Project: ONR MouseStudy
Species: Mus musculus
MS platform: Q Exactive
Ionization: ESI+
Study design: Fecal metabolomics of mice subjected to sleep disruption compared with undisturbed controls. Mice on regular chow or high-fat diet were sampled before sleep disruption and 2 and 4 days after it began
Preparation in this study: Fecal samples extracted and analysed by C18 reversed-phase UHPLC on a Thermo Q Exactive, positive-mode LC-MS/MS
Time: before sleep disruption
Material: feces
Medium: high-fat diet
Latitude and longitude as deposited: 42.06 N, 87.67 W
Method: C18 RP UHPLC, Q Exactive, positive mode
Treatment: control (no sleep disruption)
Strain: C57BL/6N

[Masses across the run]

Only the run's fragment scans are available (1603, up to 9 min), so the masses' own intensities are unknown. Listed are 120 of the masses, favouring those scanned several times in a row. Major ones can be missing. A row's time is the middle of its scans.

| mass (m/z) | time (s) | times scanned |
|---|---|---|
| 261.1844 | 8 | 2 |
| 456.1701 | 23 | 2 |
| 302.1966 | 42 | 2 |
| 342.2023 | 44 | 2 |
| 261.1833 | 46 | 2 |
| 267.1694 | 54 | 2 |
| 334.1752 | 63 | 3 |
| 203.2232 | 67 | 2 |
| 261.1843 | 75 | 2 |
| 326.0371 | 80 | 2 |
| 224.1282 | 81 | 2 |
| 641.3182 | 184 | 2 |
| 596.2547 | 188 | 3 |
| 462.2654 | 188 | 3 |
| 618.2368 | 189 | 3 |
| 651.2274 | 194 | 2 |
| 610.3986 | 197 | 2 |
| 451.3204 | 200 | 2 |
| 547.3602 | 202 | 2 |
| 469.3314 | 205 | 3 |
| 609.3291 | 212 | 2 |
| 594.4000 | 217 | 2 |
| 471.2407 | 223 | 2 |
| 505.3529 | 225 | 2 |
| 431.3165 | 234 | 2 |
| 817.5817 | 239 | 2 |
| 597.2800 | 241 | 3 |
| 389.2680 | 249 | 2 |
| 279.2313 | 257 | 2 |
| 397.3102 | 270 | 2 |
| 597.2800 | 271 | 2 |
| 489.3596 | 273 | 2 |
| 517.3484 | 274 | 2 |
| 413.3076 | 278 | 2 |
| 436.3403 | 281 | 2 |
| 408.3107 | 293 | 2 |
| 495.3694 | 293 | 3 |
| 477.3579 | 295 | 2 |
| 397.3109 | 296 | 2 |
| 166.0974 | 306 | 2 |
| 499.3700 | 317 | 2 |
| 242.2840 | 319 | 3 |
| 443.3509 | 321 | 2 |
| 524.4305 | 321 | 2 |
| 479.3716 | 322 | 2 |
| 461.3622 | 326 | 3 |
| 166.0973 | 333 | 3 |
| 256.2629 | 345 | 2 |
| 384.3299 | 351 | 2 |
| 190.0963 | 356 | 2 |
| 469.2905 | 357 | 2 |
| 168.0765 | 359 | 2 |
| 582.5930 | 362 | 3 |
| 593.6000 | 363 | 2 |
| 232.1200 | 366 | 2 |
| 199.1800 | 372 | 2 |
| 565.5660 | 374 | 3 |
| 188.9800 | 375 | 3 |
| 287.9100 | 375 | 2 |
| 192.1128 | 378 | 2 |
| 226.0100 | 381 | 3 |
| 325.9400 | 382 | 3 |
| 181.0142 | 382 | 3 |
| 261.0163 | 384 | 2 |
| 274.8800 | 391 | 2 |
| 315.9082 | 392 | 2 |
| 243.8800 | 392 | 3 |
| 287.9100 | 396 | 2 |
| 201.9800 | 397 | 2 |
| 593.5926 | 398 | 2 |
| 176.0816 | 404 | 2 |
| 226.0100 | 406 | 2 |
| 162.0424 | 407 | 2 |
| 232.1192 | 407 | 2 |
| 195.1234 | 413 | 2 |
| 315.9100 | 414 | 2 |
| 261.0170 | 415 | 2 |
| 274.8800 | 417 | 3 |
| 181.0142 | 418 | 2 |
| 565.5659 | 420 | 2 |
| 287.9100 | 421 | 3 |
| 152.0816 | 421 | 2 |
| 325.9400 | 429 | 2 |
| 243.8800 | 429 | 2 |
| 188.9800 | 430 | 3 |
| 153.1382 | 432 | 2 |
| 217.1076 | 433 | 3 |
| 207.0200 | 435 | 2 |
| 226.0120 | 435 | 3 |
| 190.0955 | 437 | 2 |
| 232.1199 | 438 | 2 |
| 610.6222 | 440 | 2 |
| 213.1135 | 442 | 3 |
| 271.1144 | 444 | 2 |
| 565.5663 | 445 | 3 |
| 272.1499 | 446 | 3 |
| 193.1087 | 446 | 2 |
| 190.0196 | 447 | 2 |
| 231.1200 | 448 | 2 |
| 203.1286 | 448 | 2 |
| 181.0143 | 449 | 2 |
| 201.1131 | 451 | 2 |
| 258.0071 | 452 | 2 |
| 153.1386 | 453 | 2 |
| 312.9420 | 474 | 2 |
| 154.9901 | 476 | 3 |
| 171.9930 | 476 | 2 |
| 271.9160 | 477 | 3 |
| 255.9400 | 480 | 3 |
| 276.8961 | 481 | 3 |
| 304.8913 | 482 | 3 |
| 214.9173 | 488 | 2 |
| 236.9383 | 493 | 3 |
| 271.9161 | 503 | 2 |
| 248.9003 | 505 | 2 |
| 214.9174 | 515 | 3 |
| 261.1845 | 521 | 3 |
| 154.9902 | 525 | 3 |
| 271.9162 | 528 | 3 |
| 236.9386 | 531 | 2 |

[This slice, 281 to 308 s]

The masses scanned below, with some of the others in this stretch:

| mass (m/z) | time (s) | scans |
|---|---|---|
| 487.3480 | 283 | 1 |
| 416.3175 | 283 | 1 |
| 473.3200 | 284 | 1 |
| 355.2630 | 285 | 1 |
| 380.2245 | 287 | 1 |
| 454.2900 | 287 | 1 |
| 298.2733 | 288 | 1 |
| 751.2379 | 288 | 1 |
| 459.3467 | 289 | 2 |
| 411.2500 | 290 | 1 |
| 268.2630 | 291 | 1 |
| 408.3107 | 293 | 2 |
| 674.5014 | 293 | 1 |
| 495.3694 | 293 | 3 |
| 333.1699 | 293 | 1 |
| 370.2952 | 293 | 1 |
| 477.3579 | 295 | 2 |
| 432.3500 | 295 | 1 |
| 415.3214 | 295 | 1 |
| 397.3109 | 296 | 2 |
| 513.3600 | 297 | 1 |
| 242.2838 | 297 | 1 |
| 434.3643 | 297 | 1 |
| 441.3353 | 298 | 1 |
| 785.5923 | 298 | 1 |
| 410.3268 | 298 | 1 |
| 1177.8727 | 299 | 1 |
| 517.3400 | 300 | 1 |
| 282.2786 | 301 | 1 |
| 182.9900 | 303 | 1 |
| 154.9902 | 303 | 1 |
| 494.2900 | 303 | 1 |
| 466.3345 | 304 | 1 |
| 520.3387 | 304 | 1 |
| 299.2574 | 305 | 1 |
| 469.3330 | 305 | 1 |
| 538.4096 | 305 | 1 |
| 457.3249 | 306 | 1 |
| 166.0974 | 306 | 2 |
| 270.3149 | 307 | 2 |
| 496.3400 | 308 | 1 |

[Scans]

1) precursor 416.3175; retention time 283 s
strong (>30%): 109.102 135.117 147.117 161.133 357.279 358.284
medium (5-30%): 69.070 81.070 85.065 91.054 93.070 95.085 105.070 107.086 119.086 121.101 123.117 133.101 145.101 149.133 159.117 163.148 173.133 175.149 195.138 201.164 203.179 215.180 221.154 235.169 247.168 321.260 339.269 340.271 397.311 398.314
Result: Composition C26H42NO3+; not identified further. (p = 0.96). Class: Steroids and steroid derivatives.
Peaks: 69.070: C5H9+; 81.070: C6H9+; 85.065: C5H9O+; 91.054: C7H7+; 93.070: C7H9+; 95.085: C7H11+; 105.070: C8H9+; 107.086: C8H11+; 109.102: C8H13+; 119.086: C9H11+; 121.101: C9H13+; 123.117: C9H15+; 133.101: C10H13+; 135.117: C10H15+; 145.101: C11H13+; 147.117: C11H15+; 149.133: C11H17+; 159.117: C12H15+; 161.133: C12H17+; 163.148: C12H19+; 173.133: C13H17+; 175.149: C13H19+; 195.138: C12H19O2+; 201.164: C15H21+; 203.179: C15H23+; 215.180: C16H23+; 221.154: C14H21O2+; 235.169: C15H23O2+; 247.168: C16H23O2+; 339.269: C24H35O+ loss of C2H7NO2; 357.279: C24H37O2+ loss of C2H5NO

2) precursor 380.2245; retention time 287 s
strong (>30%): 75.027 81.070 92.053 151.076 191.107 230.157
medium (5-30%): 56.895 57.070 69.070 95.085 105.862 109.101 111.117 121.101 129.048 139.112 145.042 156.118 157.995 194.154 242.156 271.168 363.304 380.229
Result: C21H34NO3S+; most likely C21H33NO3S as [M+H]+. No structure assigned. (p = 0.96). Class: Benzopyrans.
Structure candidates for C21H33NO3S [M+H]+, most likely first: 21% CSCCNC(=O)C(C)CCCC1(C)CCc2cc(O)c(C)c(C)c2O1 (in silico); 79% none of these
Peaks: 57.070: C4H9+; 69.070: C5H9+; 75.027: C3H7S+; 81.070: C6H9+; 92.053: C3H10NS+; 95.085: C7H11+; 109.101: C8H13+; 111.117: C8H15+; 121.101: C9H13+; 139.112: C9H15O+; 151.076: C9H11O2+; 191.107: C12H15O2+; 194.154: C12H20NO+; 230.157: C12H24NOS+; 242.156: C13H24NOS+; 271.168: C18H23O2+; 380.229: C21H34NO3S+ precursor

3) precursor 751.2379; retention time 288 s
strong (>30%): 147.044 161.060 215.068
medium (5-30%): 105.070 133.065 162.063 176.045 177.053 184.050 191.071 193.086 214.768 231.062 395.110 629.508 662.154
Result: C40H40NaO13+; most likely C40H40O13 as [M+Na]+. No structure assigned. (p = 0.91).
Peaks: 105.070: C8H9+; 133.065: C9H9O+; 147.044: C9H7O2+; 161.060: C10H9O2+; 177.053: C8H10NaO3+; 184.050: C10H9NaO2+•; 191.071: C11H11O3+; 193.086: C11H13O3+; 215.068: C11H12NaO3+; 231.062: C11H12NaO4+

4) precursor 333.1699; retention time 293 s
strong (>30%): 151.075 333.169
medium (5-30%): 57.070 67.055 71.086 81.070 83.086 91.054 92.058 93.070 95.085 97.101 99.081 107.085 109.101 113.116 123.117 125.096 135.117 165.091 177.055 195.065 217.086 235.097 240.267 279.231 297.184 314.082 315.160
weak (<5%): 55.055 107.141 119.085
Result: Composition C19H25O5+; not identified further. (p = 0.99).
Peaks: 55.055: C4H7+; 57.070: C4H9+; 67.055: C5H7+; 71.086: C5H11+; 81.070: C6H9+; 83.086: C6H11+; 91.054: C7H7+; 93.070: C7H9+; 95.085: C7H11+; 97.101: C7H13+; 99.081: C6H11O+; 107.085: C8H11+; 109.101: C8H13+; 119.085: C9H11+; 123.117: C9H15+; 125.096: C8H13O+; 135.117: C10H15+; 151.075: C9H11O2+; 165.091: C10H13O2+; 177.055: C10H9O3+; 195.065: C10H11O4+; 217.086: C13H13O3+; 235.097: C13H15O4+ loss of C6H10O; 315.160: C19H23O4+ loss of H2O; 333.169: C19H25O5+ precursor

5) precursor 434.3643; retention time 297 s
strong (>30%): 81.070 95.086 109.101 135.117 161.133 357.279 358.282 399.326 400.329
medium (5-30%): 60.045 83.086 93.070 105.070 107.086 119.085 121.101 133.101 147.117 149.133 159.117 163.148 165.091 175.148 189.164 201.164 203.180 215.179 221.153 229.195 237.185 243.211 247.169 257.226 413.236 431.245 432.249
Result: Composition C27H48NO3+; not identified further. This scan alone may not settle the call. (p = 0.94).
Peaks: 81.070: C6H9+; 83.086: C6H11+; 93.070: C7H9+; 95.086: C7H11+; 105.070: C8H9+; 107.086: C8H11+; 109.101: C8H13+; 119.085: C9H11+; 121.101: C9H13+; 133.101: C10H13+; 135.117: C10H15+; 147.117: C11H15+; 149.133: C11H17+; 159.117: C12H15+; 161.133: C12H17+; 163.148: C12H19+; 165.091: C10H13O2+; 175.148: C13H19+; 189.164: C14H21+; 201.164: C15H21+; 203.180: C15H23+; 215.179: C16H23+; 221.153: C14H21O2+; 229.195: C17H25+; 237.185: C15H25O2+; 243.211: C18H27+; 247.169: C16H23O2+; 257.226: C19H29+; 357.279: C24H37O2+; 399.326: C27H43O2+ loss of H2O + NH3

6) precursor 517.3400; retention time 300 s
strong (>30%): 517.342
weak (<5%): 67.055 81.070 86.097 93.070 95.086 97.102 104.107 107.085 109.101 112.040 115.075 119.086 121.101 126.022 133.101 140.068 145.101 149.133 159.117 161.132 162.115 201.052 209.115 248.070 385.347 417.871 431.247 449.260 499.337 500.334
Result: Small ions: 161.132 C12H17+, 159.117 C12H15+, 149.133 C11H17+, 145.101 C11H13+, 133.101 C10H13+, 121.101 C9H13+, 119.086 C9H11+, 112.040 C5H6NO2+, 109.101 C8H13+, 107.085 C8H11+, 104.107 C5H14NO+, 97.102 C7H13+, 95.086 C7H11+, 93.070 C7H9+, 86.097 C5H12N+, 81.070 C6H9+, 67.055 C5H7+.

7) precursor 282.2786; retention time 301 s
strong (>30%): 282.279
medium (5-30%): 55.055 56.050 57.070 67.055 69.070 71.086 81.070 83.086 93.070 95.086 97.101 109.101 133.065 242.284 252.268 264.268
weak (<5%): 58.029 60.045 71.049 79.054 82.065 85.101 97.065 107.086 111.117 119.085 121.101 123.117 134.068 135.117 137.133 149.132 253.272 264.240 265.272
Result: Composition C18H36NO+; not identified further. (p = 1.00).
Peaks: 55.055: C4H7+; 56.050: C3H6N+; 57.070: C4H9+; 58.029: C2H4NO+; 60.045: C2H6NO+; 67.055: C5H7+; 69.070: C5H9+; 71.049: C4H7O+; 71.086: C5H11+; 79.054: C6H7+; 81.070: C6H9+; 82.065: C5H8N+; 83.086: C6H11+; 85.101: C6H13+; 93.070: C7H9+; 95.086: C7H11+; 97.065: C6H9O+; 97.101: C7H13+; 107.086: C8H11+; 109.101: C8H13+; 111.117: C8H15+; 119.085: C9H11+; 121.101: C9H13+; 123.117: C9H15+; 135.117: C10H15+; 137.133: C10H17+; 149.132: C11H17+; 252.268: C17H34N+ loss of CH2O; 264.268: C18H34N+ loss of H2O; 282.279: C18H36NO+ precursor

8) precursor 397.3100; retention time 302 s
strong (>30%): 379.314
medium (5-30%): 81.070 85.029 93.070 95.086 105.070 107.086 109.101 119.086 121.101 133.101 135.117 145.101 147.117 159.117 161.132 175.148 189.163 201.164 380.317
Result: Composition C27H41O2+; not identified further. (p = 0.97).
Peaks: 81.070: C6H9+; 85.029: C4H5O2+; 93.070: C7H9+; 95.086: C7H11+; 105.070: C8H9+; 107.086: C8H11+; 109.101: C8H13+; 119.086: C9H11+; 121.101: C9H13+; 133.101: C10H13+; 135.117: C10H15+; 145.101: C11H13+; 147.117: C11H15+; 159.117: C12H15+; 161.132: C12H17+; 175.148: C13H19+; 189.163: C14H21+; 201.164: C15H21+

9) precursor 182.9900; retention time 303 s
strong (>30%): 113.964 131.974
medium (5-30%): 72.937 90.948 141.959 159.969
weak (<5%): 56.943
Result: Likely inorganic or metal-containing ion. (p = 0.80)

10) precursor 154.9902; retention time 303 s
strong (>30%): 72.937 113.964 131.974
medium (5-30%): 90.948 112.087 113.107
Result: Likely inorganic or metal-containing ion. (p = 0.80)

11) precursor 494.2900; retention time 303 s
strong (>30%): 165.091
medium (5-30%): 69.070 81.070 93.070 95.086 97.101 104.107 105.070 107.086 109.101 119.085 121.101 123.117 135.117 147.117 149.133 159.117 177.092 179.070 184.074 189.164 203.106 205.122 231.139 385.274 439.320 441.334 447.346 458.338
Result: Small ions: 159.117 C12H15+, 149.133 C11H17+, 147.117 C11H15+, 135.117 C10H15+, 123.117 C9H15+, 121.101 C9H13+, 119.085 C9H11+, 109.101 C8H13+, 107.086 C8H11+, 105.070 C8H9+, 104.107 C5H14NO+, 97.101 C7H13+, 95.086 C7H11+, 93.070 C7H9+, 81.070 C6H9+, 69.070 C5H9+. Formula candidates: C30H40NO5+ 0.38.

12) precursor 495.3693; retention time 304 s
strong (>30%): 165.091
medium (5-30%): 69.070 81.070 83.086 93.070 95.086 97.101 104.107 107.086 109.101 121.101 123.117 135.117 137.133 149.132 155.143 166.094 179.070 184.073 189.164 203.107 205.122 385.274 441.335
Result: C29H51O6+; most likely C29H50O6 as [M+H]+. No structure assigned. (p = 0.88). Class: Prenol lipids.
Peaks: 69.070: C5H9+; 81.070: C6H9+; 83.086: C6H11+; 93.070: C7H9+; 95.086: C7H11+; 97.101: C7H13+; 107.086: C8H11+; 109.101: C8H13+; 121.101: C9H13+; 123.117: C9H15+; 135.117: C10H15+; 137.133: C10H17+; 149.132: C11H17+; 155.143: C10H19O+; 165.091: C10H13O2+; 179.070: C10H11O3+; 189.164: C14H21+; 203.107: C13H15O2+; 205.122: C13H17O2+; 441.335: C29H45O3+ loss of 3 H2O

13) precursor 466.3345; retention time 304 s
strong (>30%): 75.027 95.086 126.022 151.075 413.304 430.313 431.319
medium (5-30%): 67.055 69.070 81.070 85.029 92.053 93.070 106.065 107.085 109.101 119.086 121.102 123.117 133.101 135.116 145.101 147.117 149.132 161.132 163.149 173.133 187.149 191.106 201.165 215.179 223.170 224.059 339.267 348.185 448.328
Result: [M+H]+ of C27H47NO3S; best candidate, uncertain: CSCCNC(=O)CCC(C)C1CCC2C3CCC4CC(O)CCC4(C)C3CC(O)C12C. (p = 0.55). Class: Steroids and steroid derivatives.
Structure candidates for C27H47NO3S [M+H]+, most likely first: 55% CSCCNC(=O)CCC(C)C1CCC2C3CCC4CC(O)CCC4(C)C3CC(O)C12C; 26% CSCCNC(=O)CCC(C)C1CCC2C3C(O)CC4CC(O)CCC4(C)C3CCC12C; 19% none of these
Peaks: 67.055: C5H7+; 69.070: C5H9+; 75.027: C3H7S+; 81.070: C6H9+; 85.029: C4H5O2+; 92.053: C3H10NS+; 93.070: C7H9+; 95.086: C7H11+; 106.065: C7H8N+; 107.085: C8H11+; 109.101: C8H13+; 119.086: C9H11+; 121.102: C9H13+; 123.117: C9H15+; 126.022: C2H8NO3S+; 133.101: C10H13+; 135.116: C10H15+; 145.101: C11H13+; 147.117: C11H15+; 149.132: C11H17+; 151.075: C9H11O2+; 161.132: C12H17+; 163.149: C12H19+; 173.133: C13H17+; 187.149: C14H19+; 191.106: C12H15O2+; 201.165: C15H21+; 215.179: C16H23+; 223.170: C14H23O2+; 339.267: C24H35O+; 430.313: C27H44NOS+ loss of 2 H2O

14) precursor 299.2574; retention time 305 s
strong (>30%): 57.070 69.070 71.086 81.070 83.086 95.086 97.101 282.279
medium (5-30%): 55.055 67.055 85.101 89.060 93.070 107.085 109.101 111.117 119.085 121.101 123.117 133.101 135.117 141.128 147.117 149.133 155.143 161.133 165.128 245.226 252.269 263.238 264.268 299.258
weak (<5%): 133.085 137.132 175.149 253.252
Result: C18H35O3+; most likely C18H34O3 as [M+H]+. No structure assigned. (p = 0.75).
Structure candidates for C18H34O3 [M+H]+, most likely first: 8% FA 18:1+1O, CCCCCCCCC1OC1CCCCCCCC(=O)O; 92% none of these
Peaks: 55.055: C4H7+; 57.070: C4H9+; 67.055: C5H7+; 69.070: C5H9+; 71.086: C5H11+; 81.070: C6H9+; 83.086: C6H11+; 85.101: C6H13+; 93.070: C7H9+; 95.086: C7H11+; 97.101: C7H13+; 107.085: C8H11+; 109.101: C8H13+; 111.117: C8H15+; 119.085: C9H11+; 121.101: C9H13+; 123.117: C9H15+; 133.101: C10H13+; 135.117: C10H15+; 137.132: C10H17+; 141.128: C9H17O+; 147.117: C11H15+; 149.133: C11H17+; 155.143: C10H19O+; 161.133: C12H17+; 245.226: C18H29+ loss of 3 H2O; 253.252: C17H33O+ loss of CH2O2; 263.238: C18H31O+ loss of 2 H2O; 299.258: C18H35O3+ precursor

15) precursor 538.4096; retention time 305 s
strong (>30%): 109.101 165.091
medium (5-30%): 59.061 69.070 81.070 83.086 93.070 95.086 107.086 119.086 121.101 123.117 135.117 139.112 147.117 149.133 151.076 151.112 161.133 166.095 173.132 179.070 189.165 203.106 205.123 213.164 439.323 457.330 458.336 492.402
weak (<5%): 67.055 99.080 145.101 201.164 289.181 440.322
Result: Best ion formula, uncertain: C31H56NO6+. (p = 0.54).
Peaks: 67.055: C5H7+; 69.070: C5H9+; 81.070: C6H9+; 83.086: C6H11+; 93.070: C7H9+; 95.086: C7H11+; 99.080: C6H11O+; 107.086: C8H11+; 109.101: C8H13+; 119.086: C9H11+; 121.101: C9H13+; 123.117: C9H15+; 135.117: C10H15+; 139.112: C9H15O+; 145.101: C11H13+; 147.117: C11H15+; 149.133: C11H17+; 151.076: C9H11O2+; 151.112: C10H15O+; 161.133: C12H17+; 165.091: C10H13O2+; 173.132: C13H17+; 179.070: C10H11O3+; 189.165: C14H21+; 201.164: C15H21+; 203.106: C13H15O2+; 205.123: C13H17O2+; 213.164: C16H21+; 289.181: C18H25O3+; 439.323: C29H43O3+; 457.330: C29H45O4+; 458.336: C29H46O4+•; 492.402: C30H54NO4+ loss of CH2O2

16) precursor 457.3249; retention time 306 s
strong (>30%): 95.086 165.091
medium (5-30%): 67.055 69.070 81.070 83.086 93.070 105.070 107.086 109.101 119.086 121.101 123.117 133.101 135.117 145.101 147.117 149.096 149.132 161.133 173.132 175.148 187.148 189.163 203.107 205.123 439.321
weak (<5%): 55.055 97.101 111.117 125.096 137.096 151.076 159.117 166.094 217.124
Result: Small ions: 173.132 C13H17+, 161.133 C12H17+, 149.132 C11H17+, 147.117 C11H15+, 145.101 C11H13+, 135.117 C10H15+, 133.101 C10H13+, 123.117 C9H15+, 121.101 C9H13+, 119.086 C9H11+, 109.101 C8H13+, 107.086 C8H11+, 105.070 C8H9+, 95.086 C7H11+, 93.070 C7H9+, 83.086 C6H11+, 81.070 C6H9+, 69.070 C5H9+, 67.055 C5H7+. Formula candidates: C24H45N2O6+ 0.09.

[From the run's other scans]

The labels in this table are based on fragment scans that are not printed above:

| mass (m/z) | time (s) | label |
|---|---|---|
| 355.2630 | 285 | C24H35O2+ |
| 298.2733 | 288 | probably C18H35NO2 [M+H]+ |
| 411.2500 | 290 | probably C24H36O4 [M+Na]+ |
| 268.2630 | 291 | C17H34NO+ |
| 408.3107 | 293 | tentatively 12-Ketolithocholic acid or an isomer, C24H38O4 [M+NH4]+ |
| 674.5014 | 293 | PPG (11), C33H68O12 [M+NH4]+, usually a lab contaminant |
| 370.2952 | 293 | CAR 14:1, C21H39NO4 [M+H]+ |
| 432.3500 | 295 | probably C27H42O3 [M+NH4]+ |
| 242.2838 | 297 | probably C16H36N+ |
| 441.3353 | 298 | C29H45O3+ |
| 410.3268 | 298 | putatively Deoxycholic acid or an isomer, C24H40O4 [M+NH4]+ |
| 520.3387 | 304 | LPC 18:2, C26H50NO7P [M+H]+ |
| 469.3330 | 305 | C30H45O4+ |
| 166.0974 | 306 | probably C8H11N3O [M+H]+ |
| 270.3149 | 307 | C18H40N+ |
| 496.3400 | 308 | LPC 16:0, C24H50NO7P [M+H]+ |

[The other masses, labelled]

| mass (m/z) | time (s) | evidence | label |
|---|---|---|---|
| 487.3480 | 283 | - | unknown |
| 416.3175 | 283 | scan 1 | C26H42NO3+ |
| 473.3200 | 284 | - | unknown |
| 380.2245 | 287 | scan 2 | probably C21H33NO3S [M+H]+ |
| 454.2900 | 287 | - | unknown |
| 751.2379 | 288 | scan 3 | probably C40H40O13 [M+Na]+ |
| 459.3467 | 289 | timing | probably [M+H-2H2O]+ of the molecule that gives 495.3694 (C29H50O6) |
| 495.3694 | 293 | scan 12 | probably C29H50O6 [M+H]+ |
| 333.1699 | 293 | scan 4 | C19H25O5+ |
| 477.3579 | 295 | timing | probably [M+H-H2O]+ of the molecule that gives 495.3694 (C29H50O6) |
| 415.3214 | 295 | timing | probably [M+H]+ of the molecule that gives 432.3500 (C27H42O3) |
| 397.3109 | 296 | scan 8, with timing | probably [M+H-H2O]+ of the molecule that gives 432.3500 (C27H42O3) |
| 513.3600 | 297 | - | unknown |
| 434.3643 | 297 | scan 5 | probably C27H48NO3+ |
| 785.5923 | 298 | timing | probably [2M+H]+ of the molecule that gives 410.3268 (putatively Deoxycholic acid or an isomer) |
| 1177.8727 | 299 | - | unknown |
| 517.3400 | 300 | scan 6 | unknown |
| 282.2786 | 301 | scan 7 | C18H36NO+ |
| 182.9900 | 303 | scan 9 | probably an inorganic or metal-containing ion |
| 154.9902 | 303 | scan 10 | probably an inorganic or metal-containing ion |
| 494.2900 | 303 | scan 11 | unknown |
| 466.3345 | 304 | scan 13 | tentatively CSCCNC(=O)CCC(C)C1CCC2C3CCC4CC(O)CCC4(C)C3CC(O)C12C, C27H47NO3S [M+H]+ |
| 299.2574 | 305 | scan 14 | probably C18H34O3 [M+H]+ |
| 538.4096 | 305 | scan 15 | tentatively C31H56NO6+ |
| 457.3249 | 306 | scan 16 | unknown |

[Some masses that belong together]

- At 293 s, 3 masses probably come from one molecule, C29H50O6: 495.3694 [M+H]+, 477.3579 [M+H-H2O]+ and 459.3467 [M+H-2H2O]+.
- At 295 s, 3 masses probably come from one molecule, C27H42O3: 432.3500 [M+NH4]+, 415.3214 [M+H]+ and 397.3109 [M+H-H2O]+.
- At 298 s, 2 masses probably come from one molecule, putatively Deoxycholic acid or an isomer (C24H40O4): 410.3268 [M+NH4]+ and 785.5923 [2M+H]+.